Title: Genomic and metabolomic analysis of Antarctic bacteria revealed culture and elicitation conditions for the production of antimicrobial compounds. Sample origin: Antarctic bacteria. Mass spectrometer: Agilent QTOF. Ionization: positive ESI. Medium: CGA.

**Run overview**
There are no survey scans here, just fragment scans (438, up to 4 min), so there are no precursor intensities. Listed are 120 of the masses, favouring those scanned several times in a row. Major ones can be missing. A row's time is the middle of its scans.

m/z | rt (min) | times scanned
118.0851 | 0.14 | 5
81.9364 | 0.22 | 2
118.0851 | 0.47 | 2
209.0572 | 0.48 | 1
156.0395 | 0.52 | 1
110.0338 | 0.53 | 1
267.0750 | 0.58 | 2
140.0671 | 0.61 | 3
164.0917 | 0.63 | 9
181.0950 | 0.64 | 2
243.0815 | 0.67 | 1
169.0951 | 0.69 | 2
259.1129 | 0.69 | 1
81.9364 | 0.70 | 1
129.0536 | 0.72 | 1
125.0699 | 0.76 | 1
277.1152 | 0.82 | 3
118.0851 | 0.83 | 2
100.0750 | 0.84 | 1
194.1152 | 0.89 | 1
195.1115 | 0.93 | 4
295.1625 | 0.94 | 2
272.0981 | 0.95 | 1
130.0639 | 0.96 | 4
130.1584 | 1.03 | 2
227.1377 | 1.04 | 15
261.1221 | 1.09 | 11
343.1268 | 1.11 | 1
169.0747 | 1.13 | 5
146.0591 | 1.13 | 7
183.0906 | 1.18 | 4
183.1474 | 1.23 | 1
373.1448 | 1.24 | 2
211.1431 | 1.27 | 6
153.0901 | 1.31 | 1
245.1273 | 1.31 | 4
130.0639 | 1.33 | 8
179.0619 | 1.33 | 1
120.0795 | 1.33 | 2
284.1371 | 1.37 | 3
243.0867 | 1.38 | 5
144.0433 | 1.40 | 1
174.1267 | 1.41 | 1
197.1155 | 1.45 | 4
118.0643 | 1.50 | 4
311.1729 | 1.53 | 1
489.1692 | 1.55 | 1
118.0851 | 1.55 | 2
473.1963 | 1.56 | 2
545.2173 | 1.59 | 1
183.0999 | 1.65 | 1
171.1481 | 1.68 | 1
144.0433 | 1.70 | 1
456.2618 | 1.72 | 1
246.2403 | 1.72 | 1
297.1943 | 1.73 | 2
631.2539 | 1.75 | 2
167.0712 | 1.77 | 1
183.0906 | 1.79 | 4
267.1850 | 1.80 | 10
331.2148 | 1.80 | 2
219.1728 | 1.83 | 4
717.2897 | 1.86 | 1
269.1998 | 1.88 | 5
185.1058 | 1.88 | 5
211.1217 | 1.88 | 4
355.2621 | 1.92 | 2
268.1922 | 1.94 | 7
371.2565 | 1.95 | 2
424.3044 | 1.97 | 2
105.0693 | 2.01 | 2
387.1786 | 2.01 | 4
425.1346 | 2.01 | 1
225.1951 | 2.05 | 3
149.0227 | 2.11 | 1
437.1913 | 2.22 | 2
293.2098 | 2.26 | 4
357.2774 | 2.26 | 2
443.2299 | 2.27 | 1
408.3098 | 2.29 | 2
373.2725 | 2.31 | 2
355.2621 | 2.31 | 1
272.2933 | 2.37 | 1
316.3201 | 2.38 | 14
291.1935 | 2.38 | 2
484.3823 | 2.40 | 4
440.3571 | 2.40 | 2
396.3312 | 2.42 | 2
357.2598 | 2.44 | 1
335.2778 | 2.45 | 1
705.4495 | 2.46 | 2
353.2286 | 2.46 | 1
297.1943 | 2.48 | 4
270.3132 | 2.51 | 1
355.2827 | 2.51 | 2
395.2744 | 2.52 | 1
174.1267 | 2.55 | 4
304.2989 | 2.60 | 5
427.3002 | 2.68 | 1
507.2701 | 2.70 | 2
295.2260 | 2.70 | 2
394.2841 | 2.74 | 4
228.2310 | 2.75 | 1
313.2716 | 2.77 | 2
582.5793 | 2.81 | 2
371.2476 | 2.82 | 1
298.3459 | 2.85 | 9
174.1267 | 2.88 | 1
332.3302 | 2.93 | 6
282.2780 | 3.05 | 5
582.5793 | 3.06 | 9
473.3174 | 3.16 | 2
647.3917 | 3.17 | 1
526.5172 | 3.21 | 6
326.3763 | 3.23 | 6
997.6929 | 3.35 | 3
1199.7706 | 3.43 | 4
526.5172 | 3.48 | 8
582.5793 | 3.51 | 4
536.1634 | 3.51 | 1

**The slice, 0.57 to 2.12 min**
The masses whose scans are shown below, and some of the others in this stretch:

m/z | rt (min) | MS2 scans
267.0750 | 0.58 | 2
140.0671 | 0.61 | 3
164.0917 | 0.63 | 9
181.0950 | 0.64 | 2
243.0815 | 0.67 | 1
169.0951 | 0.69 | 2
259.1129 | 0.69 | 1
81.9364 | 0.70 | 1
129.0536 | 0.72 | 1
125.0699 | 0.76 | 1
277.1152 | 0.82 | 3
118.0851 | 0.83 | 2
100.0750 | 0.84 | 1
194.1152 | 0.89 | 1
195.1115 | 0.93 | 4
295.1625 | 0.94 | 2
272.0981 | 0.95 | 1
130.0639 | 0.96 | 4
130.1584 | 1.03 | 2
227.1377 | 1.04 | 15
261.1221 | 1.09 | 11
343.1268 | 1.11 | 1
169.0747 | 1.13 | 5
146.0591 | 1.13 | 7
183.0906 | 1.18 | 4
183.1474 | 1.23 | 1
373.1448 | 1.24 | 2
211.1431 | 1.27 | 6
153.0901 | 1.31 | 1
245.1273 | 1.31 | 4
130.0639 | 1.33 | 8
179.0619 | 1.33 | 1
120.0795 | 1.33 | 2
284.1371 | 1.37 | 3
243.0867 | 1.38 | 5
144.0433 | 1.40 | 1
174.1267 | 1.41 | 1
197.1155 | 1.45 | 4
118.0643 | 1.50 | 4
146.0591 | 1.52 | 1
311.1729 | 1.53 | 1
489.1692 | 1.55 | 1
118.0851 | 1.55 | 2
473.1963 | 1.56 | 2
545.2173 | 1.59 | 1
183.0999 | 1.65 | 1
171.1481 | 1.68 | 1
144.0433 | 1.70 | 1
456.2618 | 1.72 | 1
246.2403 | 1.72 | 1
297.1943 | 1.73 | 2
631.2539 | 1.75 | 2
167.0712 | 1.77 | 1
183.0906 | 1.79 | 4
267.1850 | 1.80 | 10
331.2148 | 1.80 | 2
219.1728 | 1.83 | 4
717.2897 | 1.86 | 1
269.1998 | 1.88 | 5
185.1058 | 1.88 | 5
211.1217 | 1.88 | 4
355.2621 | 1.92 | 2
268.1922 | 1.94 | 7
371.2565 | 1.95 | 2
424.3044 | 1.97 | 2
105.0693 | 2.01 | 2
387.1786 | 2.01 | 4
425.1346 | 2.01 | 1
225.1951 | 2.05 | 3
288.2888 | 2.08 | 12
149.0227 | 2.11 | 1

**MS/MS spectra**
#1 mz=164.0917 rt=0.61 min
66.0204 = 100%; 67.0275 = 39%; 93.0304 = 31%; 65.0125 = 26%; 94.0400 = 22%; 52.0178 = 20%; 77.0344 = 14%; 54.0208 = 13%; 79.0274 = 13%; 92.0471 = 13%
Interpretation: [M+H]+ of C7H9N5, probably 6-dimethylaminopurine, CN(C)c1ncnc2nc[nH]c12.
Peaks: 52.0178 = C3H2N+; 65.0125 = C3HN2+; 67.0275 = C3H3N2+; 79.0274 = C4H3N2+; 94.0400 = C4H4N3+
Possible structures for C7H9N5 [M+H]+ (probability): 6-dimethylaminopurine, CN(C)c1ncnc2nc[nH]c12: 0.86; other: 0.14

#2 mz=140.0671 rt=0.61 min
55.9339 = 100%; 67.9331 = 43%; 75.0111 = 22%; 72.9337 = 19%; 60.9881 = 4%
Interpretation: The ion is C5H11NNaO2+. Another ion of the same compound would help confirm this. Much of the strong signal is not assigned to this ion.

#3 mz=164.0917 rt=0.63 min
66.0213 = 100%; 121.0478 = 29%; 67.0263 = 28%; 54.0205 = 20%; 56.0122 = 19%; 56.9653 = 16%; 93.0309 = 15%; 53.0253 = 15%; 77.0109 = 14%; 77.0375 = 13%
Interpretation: [M+H]+ of C7H9N5, probably 6-dimethylaminopurine, CN(C)c1ncnc2nc[nH]c12.
Possible structures for C7H9N5 [M+H]+ (probability): 6-dimethylaminopurine, CN(C)c1ncnc2nc[nH]c12: 0.77; N,N-dimethylpurin-4-amine, CN(C)C12N=CN=CC1=NC=N2: 0.05; other: 0.18

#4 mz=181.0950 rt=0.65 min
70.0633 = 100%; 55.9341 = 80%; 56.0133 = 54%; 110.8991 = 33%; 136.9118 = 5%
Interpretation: The ion is C9H13N2O2+. This scan alone may not settle the call.
Peaks: 56.0133 = C2H2NO+; 70.0633 = C4H8N+

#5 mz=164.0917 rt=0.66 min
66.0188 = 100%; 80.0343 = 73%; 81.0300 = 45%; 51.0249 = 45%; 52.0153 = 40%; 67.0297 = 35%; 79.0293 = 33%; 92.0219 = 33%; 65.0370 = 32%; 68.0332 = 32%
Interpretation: The ion is C7H10N5+. This scan alone may not settle the call. Much of the strong signal is not assigned to this ion.

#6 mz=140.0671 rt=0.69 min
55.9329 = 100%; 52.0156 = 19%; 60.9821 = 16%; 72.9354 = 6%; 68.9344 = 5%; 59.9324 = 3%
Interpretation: The ion is C5H11NNaO2+. Another ion of the same compound would help confirm this. Much of the strong signal is not assigned to this ion.

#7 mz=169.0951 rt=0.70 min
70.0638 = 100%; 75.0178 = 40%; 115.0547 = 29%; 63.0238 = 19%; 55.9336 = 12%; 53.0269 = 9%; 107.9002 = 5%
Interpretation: Ion C8H13N2O2+, likely [M+H]+ of C8H12N2O2; structure open. This scan alone may not settle the call.
Peaks: 63.0238 = C5H3+; 70.0638 = C4H8N+

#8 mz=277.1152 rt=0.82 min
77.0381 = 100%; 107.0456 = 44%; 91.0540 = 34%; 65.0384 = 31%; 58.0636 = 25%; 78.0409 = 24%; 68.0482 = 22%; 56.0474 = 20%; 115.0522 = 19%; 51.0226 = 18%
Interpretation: [M+H]+ of C14H16N2O4; a weak lead is cyclo(3-Hydroxy-Pro-Tyr), O=C1NC(Cc2ccc(O)cc2)C(=O)N2CC(O)CC12 or something close to it. Class: Carboxylic acids and derivatives.
Peaks: 51.0226 = C4H3+; 58.0636 = C3H8N+; 65.0384 = C5H5+; 68.0482 = C4H6N+; 77.0381 = C6H5+; 91.0540 = C7H7+; 107.0456 = C2H7N2O3+

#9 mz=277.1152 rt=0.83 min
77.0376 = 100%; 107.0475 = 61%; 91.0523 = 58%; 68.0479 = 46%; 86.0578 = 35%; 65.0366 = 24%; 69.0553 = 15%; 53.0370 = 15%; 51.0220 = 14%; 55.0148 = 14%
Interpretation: [M+H]+ of C14H16N2O4; a weak lead is cyclo(3-Hydroxy-Pro-Tyr), O=C1NC(Cc2ccc(O)cc2)C(=O)N2CC(O)CC12 or something close to it. Class: Carboxylic acids and derivatives.
Peaks: 51.0220 = C4H3+; 53.0370 = C4H5+; 68.0479 = C4H6N+; 77.0376 = C6H5+; 91.0523 = C7H7+; 107.0475 = C7H7O+

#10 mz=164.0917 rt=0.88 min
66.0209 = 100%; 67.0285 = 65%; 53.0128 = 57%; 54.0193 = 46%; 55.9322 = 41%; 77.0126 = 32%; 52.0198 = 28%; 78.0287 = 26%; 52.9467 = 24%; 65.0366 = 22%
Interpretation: Ion C7H10N5+, likely [M+H]+ of C7H9N5; structure open.
Peaks: 53.0128 = C2HN2+; 67.0285 = C3H3N2+; 77.0126 = C4HN2+
Possible structures (probability): 6-dimethylaminopurine, CN(C)c1ncnc2nc[nH]c12 as [M+H]+: 0.39; 3,9-dimethyladenine, Cn1cnc2c(N)nc[n+](C)c21 as [M]+: 0.06; other: 0.55

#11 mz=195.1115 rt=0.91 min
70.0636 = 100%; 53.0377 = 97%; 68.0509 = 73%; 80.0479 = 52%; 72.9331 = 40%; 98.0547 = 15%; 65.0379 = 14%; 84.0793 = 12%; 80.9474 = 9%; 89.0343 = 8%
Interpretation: The ion is C10H15N2O2+.
Peaks: 53.0377 = C4H5+; 65.0379 = C5H5+; 68.0509 = C4H6N+; 70.0636 = C4H8N+; 80.0479 = C5H6N+; 84.0793 = C5H10N+; 89.0343 = C2H5N2O2+

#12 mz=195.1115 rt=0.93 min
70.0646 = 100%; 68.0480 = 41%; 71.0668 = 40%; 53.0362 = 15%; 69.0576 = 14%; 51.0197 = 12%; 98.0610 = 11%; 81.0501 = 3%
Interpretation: Likely O=C1C2CCCN2C(=O)C2CCCN12 or a close isomer (C10H14N2O2, [M+H]+). Class: Carboxylic acids and derivatives.
Peaks: 68.0480 = C4H6N+; 70.0646 = C4H8N+; 98.0610 = C5H8NO+

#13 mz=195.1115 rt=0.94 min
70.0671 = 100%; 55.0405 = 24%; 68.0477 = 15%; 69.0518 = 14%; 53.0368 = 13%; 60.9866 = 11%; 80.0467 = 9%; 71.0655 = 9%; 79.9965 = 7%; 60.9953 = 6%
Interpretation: The ion is C10H15N2O2+. This scan alone may not settle the call. Much of the strong signal is not assigned to this ion.

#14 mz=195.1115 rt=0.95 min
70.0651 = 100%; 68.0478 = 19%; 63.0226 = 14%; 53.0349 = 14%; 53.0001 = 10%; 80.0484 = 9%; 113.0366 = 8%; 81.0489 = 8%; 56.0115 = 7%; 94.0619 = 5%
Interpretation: Likely O=C1C2CCCN2C(=O)C2CCCN12 or a close isomer (C10H14N2O2, [M+H]+).
Peaks: 56.0115 = C2H2NO+; 63.0226 = C5H3+; 68.0478 = C4H6N+; 70.0651 = C4H8N+; 80.0484 = C5H6N+; 113.0366 = C9H5+

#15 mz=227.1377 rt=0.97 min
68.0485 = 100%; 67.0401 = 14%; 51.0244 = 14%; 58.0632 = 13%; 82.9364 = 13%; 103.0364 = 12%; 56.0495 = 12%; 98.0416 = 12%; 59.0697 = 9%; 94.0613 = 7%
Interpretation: [M+H]+ of C11H18N2O3; a weak lead is cyclo(L-Leu-L-4-Hyp), CC(C)CC1NC(=O)C2CC(O)CN2C1=O or something close to it. Class: Carboxylic acids and derivatives. This scan alone may not settle the call.
Peaks: 51.0244 = C4H3+; 56.0495 = C3H6N+; 68.0485 = C4H6N+
Possible structures for C11H18N2O3 [M+H]+ (probability): cyclo(L-Leu-L-4-Hyp), CC(C)CC1NC(=O)C2CC(O)CN2C1=O: 0.21; CC(C)CC1NC(=O)C2C(O)CCN2C1=O: 0.05; CCC(C)C1NC(=O)C2CC(O)CN2C1=O: 0.04; CCC(C)C1NC(=O)C2C(O)CCN2C1=O: 0.04; other: 0.66

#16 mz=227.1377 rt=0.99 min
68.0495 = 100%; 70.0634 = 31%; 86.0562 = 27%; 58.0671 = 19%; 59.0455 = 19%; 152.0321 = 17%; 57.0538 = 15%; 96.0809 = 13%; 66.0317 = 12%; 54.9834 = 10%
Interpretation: Tentative composition C11H19N2O3+.
Peaks: 68.0495 = C4H6N+; 70.0634 = C4H8N+; 96.0809 = C6H10N+

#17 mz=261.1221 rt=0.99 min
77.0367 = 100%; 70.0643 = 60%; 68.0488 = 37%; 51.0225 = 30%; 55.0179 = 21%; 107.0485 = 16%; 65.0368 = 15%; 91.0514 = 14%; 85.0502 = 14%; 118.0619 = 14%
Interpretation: [M+H]+ of C14H16N2O3; a weak lead is cyclo(tyrosyl-prolyl), O=C1NC(Cc2ccc(O)cc2)C(=O)N2CCCC12 or something close to it. Class: Carboxylic acids and derivatives.
Peaks: 51.0225 = C4H3+; 55.0179 = C3H3O+; 65.0368 = C5H5+; 68.0488 = C4H6N+; 70.0643 = C4H8N+; 77.0367 = C6H5+; 91.0514 = C2H7N2O2+; 107.0485 = C7H7O+

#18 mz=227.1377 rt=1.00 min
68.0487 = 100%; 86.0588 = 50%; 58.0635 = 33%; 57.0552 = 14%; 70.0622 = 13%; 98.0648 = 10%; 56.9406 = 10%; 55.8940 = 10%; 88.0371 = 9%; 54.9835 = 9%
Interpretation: Ion C11H19N2O3+, likely [M+H]+ of C11H18N2O3; structure open. This scan alone may not settle the call.
Peaks: 58.0635 = C3H8N+; 68.0487 = C4H6N+; 86.0588 = C4H8NO+
Possible structures for C11H18N2O3 [M+H]+ (probability): CC(C)CC1NC(=O)C2C(O)CCN2C1=O: 0.09; cyclo(L-Leu-L-4-Hyp), CC(C)CC1NC(=O)C2CC(O)CN2C1=O: 0.08; CCC(C)C1NC(=O)C2C(O)CCN2C1=O: 0.06; CCC(C)C1NC(=O)C2CC(O)CN2C1=O: 0.03; other: 0.74

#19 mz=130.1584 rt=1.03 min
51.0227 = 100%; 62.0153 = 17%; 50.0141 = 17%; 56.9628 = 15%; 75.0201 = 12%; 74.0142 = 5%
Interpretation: The ion is C8H20N+.

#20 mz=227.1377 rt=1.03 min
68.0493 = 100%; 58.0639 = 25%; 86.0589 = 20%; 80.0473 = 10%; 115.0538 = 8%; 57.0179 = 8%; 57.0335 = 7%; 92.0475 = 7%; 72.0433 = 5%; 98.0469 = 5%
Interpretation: [M+H]+ of C11H18N2O3; a weak lead is cyclo(L-Leu-L-4-Hyp), CC(C)CC1NC(=O)C2CC(O)CN2C1=O or something close to it. Class: Carboxylic acids and derivatives.
Peaks: 57.0335 = C3H5O+; 58.0639 = C3H8N+; 68.0493 = C4H6N+; 72.0433 = C3H6NO+; 86.0589 = C4H8NO+; 115.0538 = C9H7+
Possible structures for C11H18N2O3 [M+H]+ (probability): cyclo(L-Leu-L-4-Hyp), CC(C)CC1NC(=O)C2CC(O)CN2C1=O: 0.22; CC(C)CC1NC(=O)C2C(O)CCN2C1=O: 0.06; CCC(C)C1NC(=O)C2CC(O)CN2C1=O: 0.04; CCC(C)C1NC(=O)C2C(O)CCN2C1=O: 0.04; other: 0.64

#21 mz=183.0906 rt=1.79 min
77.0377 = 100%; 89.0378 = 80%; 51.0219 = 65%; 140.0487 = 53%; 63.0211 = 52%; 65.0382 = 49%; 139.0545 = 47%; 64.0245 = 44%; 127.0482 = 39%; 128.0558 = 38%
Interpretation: Ion C12H11N2+, likely [M+H]+ of C12H10N2; structure open.
Peaks: 51.0219 = C4H3+; 63.0211 = C5H3+; 65.0382 = C5H5+; 77.0377 = C6H5+; 89.0378 = C7H5+; 139.0545 = C11H7+; 140.0487 = C10H6N+
Possible structures for C12H10N2 [M+H]+ (probability): 5,10-dihydrophenazine, c1ccc2c(c1)Nc1ccccc1N2: 0.07; 9H-carbazol-3-amine, Nc1ccc2[nH]c3ccccc3c2c1: 0.05; other: 0.88

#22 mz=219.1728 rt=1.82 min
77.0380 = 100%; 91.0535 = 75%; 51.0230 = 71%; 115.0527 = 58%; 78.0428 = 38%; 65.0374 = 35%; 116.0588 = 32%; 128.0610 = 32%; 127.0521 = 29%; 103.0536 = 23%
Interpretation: The ion is C15H23O+.
Peaks: 51.0230 = C4H3+; 65.0374 = C5H5+; 77.0380 = C6H5+; 91.0535 = C7H7+; 103.0536 = C8H7+; 115.0527 = C9H7+

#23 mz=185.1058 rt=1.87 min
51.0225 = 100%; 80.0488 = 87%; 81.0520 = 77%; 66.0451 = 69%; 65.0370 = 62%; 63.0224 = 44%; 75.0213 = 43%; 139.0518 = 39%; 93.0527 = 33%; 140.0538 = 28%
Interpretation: Ion C12H13N2+, likely [M+H]+ of C12H12N2; structure open.
Peaks: 51.0225 = C4H3+; 63.0224 = C5H3+; 65.0370 = C5H5+; 80.0488 = C5H6N+

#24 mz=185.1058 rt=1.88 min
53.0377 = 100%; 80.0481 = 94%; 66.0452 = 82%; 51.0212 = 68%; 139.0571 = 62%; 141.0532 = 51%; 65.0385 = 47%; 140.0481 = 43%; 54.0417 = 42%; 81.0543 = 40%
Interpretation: Ion C12H13N2+, likely [M+H]+ of C12H12N2; structure open.
Peaks: 51.0212 = C4H3+; 53.0377 = C4H5+; 65.0385 = C5H5+; 80.0481 = C5H6N+; 140.0481 = C10H6N+

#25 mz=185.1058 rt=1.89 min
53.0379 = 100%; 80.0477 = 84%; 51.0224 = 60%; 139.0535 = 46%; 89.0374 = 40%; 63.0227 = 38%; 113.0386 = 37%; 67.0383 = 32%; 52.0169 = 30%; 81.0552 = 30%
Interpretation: Ion C12H13N2+, likely [M+H]+ of C12H12N2; structure open.
Peaks: 51.0224 = C4H3+; 52.0169 = C3H2N+; 53.0379 = C4H5+; 63.0227 = C5H3+; 80.0477 = C5H6N+; 89.0374 = C7H5+; 113.0386 = C9H5+; 139.0535 = C11H7+

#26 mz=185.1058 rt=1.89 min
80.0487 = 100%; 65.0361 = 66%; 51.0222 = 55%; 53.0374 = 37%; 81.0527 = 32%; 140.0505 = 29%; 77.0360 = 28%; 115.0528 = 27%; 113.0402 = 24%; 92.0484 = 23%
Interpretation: Ion C12H13N2+, likely [M+H]+ of C12H12N2; structure open.
Peaks: 51.0222 = C4H3+; 53.0374 = C4H5+; 80.0487 = C5H6N+; 92.0484 = C6H6N+; 115.0528 = C9H7+; 140.0505 = C10H6N+

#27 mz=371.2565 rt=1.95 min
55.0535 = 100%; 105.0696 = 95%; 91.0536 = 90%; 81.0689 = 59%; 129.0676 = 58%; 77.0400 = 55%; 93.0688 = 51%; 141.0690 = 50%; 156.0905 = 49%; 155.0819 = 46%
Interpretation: Level 3: related to the [M+H-H2O]+ ion of Iloprost, CC#CCC(C)C(O)C=CC1C(O)CC2CC(=CCCCC(=O)O)CC21, with +C2H4 (+28.0313 Da). Ion formula C24H35O3+. The scaffold is a hypothesis.
Peaks: 55.0535 = C4H7+; 81.0689 = C6H9+; 91.0536 = C7H7+; 93.0688 = C7H9+; 105.0696 = C8H9+; 141.0690 = C11H9+

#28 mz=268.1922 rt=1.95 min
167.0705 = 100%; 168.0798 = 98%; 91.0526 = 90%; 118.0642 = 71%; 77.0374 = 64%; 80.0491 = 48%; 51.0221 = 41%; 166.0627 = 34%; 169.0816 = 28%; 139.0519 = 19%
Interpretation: Unknown.

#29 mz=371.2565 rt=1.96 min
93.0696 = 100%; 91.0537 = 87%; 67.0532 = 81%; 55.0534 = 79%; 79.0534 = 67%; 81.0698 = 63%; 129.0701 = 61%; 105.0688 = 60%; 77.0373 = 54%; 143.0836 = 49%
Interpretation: Ion C24H35O3+, likely [M+H]+ of C24H34O3; structure open.
Peaks: 55.0534 = C4H7+; 67.0532 = C5H7+; 77.0373 = C6H5+; 79.0534 = C6H7+; 81.0698 = C6H9+; 91.0537 = C7H7+; 93.0696 = C7H9+; 105.0688 = C8H9+; 129.0701 = C10H9+; 143.0836 = C11H11+

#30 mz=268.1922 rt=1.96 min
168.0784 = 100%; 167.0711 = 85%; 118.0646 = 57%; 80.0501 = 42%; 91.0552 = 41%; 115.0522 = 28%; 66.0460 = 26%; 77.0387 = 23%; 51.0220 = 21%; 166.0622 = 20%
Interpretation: Formula candidates: C15H26NO3+, score 0.22. By mass alone: 80.0501 C5H6N+, 77.0387 C6H5+.

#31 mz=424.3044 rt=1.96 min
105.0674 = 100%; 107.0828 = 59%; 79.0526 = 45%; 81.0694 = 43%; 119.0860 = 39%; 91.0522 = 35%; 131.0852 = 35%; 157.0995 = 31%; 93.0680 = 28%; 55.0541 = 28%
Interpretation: The ion is C24H42NO5+.
Peaks: 55.0541 = C4H7+; 79.0526 = C6H7+; 81.0694 = C6H9+; 93.0680 = C7H9+; 119.0860 = C9H11+; 131.0852 = C10H11+; 157.0995 = C12H13+

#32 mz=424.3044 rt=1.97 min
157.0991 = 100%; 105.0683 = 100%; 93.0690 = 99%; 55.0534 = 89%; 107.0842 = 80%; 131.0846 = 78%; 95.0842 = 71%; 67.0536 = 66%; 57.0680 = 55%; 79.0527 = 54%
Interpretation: The ion is C24H42NO5+.
Peaks: 55.0534 = C4H7+; 67.0536 = C5H7+; 79.0527 = C6H7+; 93.0690 = C7H9+; 95.0842 = C7H11+; 105.0683 = C8H9+; 107.0842 = C8H11+; 131.0846 = C10H11+; 157.0991 = C12H13+

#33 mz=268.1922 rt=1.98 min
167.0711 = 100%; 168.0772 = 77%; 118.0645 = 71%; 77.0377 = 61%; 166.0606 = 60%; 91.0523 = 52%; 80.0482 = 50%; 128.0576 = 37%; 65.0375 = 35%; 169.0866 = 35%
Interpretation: Formula candidates: C15H26NO3+, score 0.26.

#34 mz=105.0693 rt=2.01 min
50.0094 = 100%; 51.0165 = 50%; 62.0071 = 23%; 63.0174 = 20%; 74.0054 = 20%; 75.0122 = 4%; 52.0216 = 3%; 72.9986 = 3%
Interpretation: The ion is C8H9+. Much of the strong signal is not assigned to this ion.

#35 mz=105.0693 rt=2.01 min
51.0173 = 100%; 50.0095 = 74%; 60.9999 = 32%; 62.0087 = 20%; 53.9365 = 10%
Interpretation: The ion is C8H9+. Much of the strong signal is not assigned to this ion.

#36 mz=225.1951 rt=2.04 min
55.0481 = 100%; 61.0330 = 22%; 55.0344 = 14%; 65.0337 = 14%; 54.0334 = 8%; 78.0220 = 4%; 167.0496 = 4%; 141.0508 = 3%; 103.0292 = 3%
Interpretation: The ion is C13H25N2O+. This scan alone may not settle the call. Much of the strong signal is not assigned to this ion.

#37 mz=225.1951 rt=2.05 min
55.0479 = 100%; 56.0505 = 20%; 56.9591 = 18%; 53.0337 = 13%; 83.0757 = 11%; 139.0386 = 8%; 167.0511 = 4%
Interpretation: Tentative composition C13H25N2O+. This scan alone may not settle the call. Much of the strong signal is not assigned to this ion.

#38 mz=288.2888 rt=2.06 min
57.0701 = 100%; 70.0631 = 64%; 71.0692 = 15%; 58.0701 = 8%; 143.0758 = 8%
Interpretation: The ion is C17H38NO2+. Class: Fatty Acyls. This scan alone may not settle the call.
Peaks: 57.0701 = C4H9+
Possible structures for C17H34O2 [M+NH4]+ (probability): Isopropyl myristate, CCCCCCCCCCCCCC(=O)OC(C)C: 0.29; hexyl undecanoate, CCCCCCCCCCC(=O)OCCCCCC: 0.08; Ethyl pentadecanoate, CCCCCCCCCCCCCCC(=O)OCC: 0.04; other: 0.59

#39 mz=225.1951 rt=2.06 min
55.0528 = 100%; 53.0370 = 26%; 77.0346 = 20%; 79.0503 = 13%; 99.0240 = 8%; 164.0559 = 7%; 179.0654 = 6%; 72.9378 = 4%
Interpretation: [M+H]+ of C13H24N2O; a weak lead is Dicyclohexylurea, O=C(NC1CCCCC1)NC1CCCCC1 or something close to it.
Peaks: 53.0370 = C4H5+; 55.0528 = C4H7+
Possible structures for C13H24N2O [M+H]+ (probability): Dicyclohexylurea, O=C(NC1CCCCC1)NC1CCCCC1: 0.45; other: 0.55

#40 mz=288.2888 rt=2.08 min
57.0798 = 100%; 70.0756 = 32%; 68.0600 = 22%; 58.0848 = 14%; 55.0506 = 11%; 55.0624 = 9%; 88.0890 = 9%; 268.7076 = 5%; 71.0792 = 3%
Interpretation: Tentative composition C17H38NO2+. This scan alone may not settle the call. Much of the strong signal is not assigned to this ion.

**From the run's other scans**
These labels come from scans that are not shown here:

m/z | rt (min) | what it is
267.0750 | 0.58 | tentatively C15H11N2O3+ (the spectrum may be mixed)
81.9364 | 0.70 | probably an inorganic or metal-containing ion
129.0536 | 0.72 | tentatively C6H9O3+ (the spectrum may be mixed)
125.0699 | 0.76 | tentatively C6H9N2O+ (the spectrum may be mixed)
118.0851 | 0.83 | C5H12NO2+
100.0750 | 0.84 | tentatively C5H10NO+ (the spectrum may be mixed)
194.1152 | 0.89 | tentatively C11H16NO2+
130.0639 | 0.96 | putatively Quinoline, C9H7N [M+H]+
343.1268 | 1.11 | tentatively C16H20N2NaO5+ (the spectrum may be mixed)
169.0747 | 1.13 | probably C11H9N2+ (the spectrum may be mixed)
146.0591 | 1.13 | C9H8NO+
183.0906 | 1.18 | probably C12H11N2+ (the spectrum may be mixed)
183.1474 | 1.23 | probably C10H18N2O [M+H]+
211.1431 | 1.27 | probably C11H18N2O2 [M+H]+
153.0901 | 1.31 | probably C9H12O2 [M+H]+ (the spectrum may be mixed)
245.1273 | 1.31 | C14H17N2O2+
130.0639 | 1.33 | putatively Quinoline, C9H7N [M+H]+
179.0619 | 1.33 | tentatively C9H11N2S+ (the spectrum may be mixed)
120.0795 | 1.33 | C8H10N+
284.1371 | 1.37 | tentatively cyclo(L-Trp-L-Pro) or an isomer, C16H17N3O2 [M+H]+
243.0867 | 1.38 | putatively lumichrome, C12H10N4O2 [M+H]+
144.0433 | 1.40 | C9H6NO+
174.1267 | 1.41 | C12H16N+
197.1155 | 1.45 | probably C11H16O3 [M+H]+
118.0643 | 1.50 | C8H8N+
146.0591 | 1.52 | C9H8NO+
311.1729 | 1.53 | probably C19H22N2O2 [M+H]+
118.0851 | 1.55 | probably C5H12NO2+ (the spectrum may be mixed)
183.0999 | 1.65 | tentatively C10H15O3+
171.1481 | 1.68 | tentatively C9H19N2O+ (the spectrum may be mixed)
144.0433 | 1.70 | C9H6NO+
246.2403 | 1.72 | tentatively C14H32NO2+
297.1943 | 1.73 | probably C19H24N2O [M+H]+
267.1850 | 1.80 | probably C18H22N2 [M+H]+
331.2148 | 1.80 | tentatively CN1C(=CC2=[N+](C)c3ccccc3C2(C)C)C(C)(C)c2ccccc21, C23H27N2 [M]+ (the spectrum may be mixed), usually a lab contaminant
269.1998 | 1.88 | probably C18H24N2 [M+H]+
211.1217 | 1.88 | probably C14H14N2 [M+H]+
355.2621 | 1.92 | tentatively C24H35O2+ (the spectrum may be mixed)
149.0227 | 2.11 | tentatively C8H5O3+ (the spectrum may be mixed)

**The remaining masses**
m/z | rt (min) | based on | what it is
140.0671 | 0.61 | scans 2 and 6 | probably C5H11NNaO2+ (the spectrum may be mixed)
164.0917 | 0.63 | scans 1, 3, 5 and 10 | likely 6-dimethylaminopurine, C7H9N5 [M+H]+
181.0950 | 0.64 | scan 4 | probably C9H13N2O2+
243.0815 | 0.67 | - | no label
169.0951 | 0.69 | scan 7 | probably C8H12N2O2 [M+H]+
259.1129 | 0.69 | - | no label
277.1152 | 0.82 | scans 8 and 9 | tentatively cyclo(3-Hydroxy-Pro-Tyr) or an isomer, C14H16N2O4 [M+H]+
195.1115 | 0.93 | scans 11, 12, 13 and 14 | likely O=C1C2CCCN2C(=O)C2CCCN12 or an isomer, C10H14N2O2 [M+H]+
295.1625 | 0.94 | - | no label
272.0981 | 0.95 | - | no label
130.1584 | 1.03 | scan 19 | probably C8H20N+
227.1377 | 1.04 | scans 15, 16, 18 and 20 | tentatively cyclo(L-Leu-L-4-Hyp) or an isomer, C11H18N2O3 [M+H]+
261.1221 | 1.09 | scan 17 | tentatively cyclo(tyrosyl-prolyl) or an isomer, C14H16N2O3 [M+H]+
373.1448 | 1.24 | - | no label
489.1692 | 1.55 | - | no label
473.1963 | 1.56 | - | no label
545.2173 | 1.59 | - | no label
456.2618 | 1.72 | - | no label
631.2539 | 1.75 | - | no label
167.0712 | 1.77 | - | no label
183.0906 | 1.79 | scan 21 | probably C12H10N2 [M+H]+
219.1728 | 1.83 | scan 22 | C15H23O+
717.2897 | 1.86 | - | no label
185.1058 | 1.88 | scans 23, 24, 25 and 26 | probably C12H12N2 [M+H]+
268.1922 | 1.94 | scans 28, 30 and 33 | no label
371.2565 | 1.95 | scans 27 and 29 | probably C24H34O3 [M+H]+
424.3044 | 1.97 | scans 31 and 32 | C24H42NO5+
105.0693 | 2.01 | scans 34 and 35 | probably C8H9+ (the spectrum may be mixed)
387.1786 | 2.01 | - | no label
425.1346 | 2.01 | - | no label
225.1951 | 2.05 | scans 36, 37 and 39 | tentatively Dicyclohexylurea or an isomer, C13H24N2O [M+H]+, usually a lab contaminant
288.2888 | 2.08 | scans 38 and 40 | probably C17H38NO2+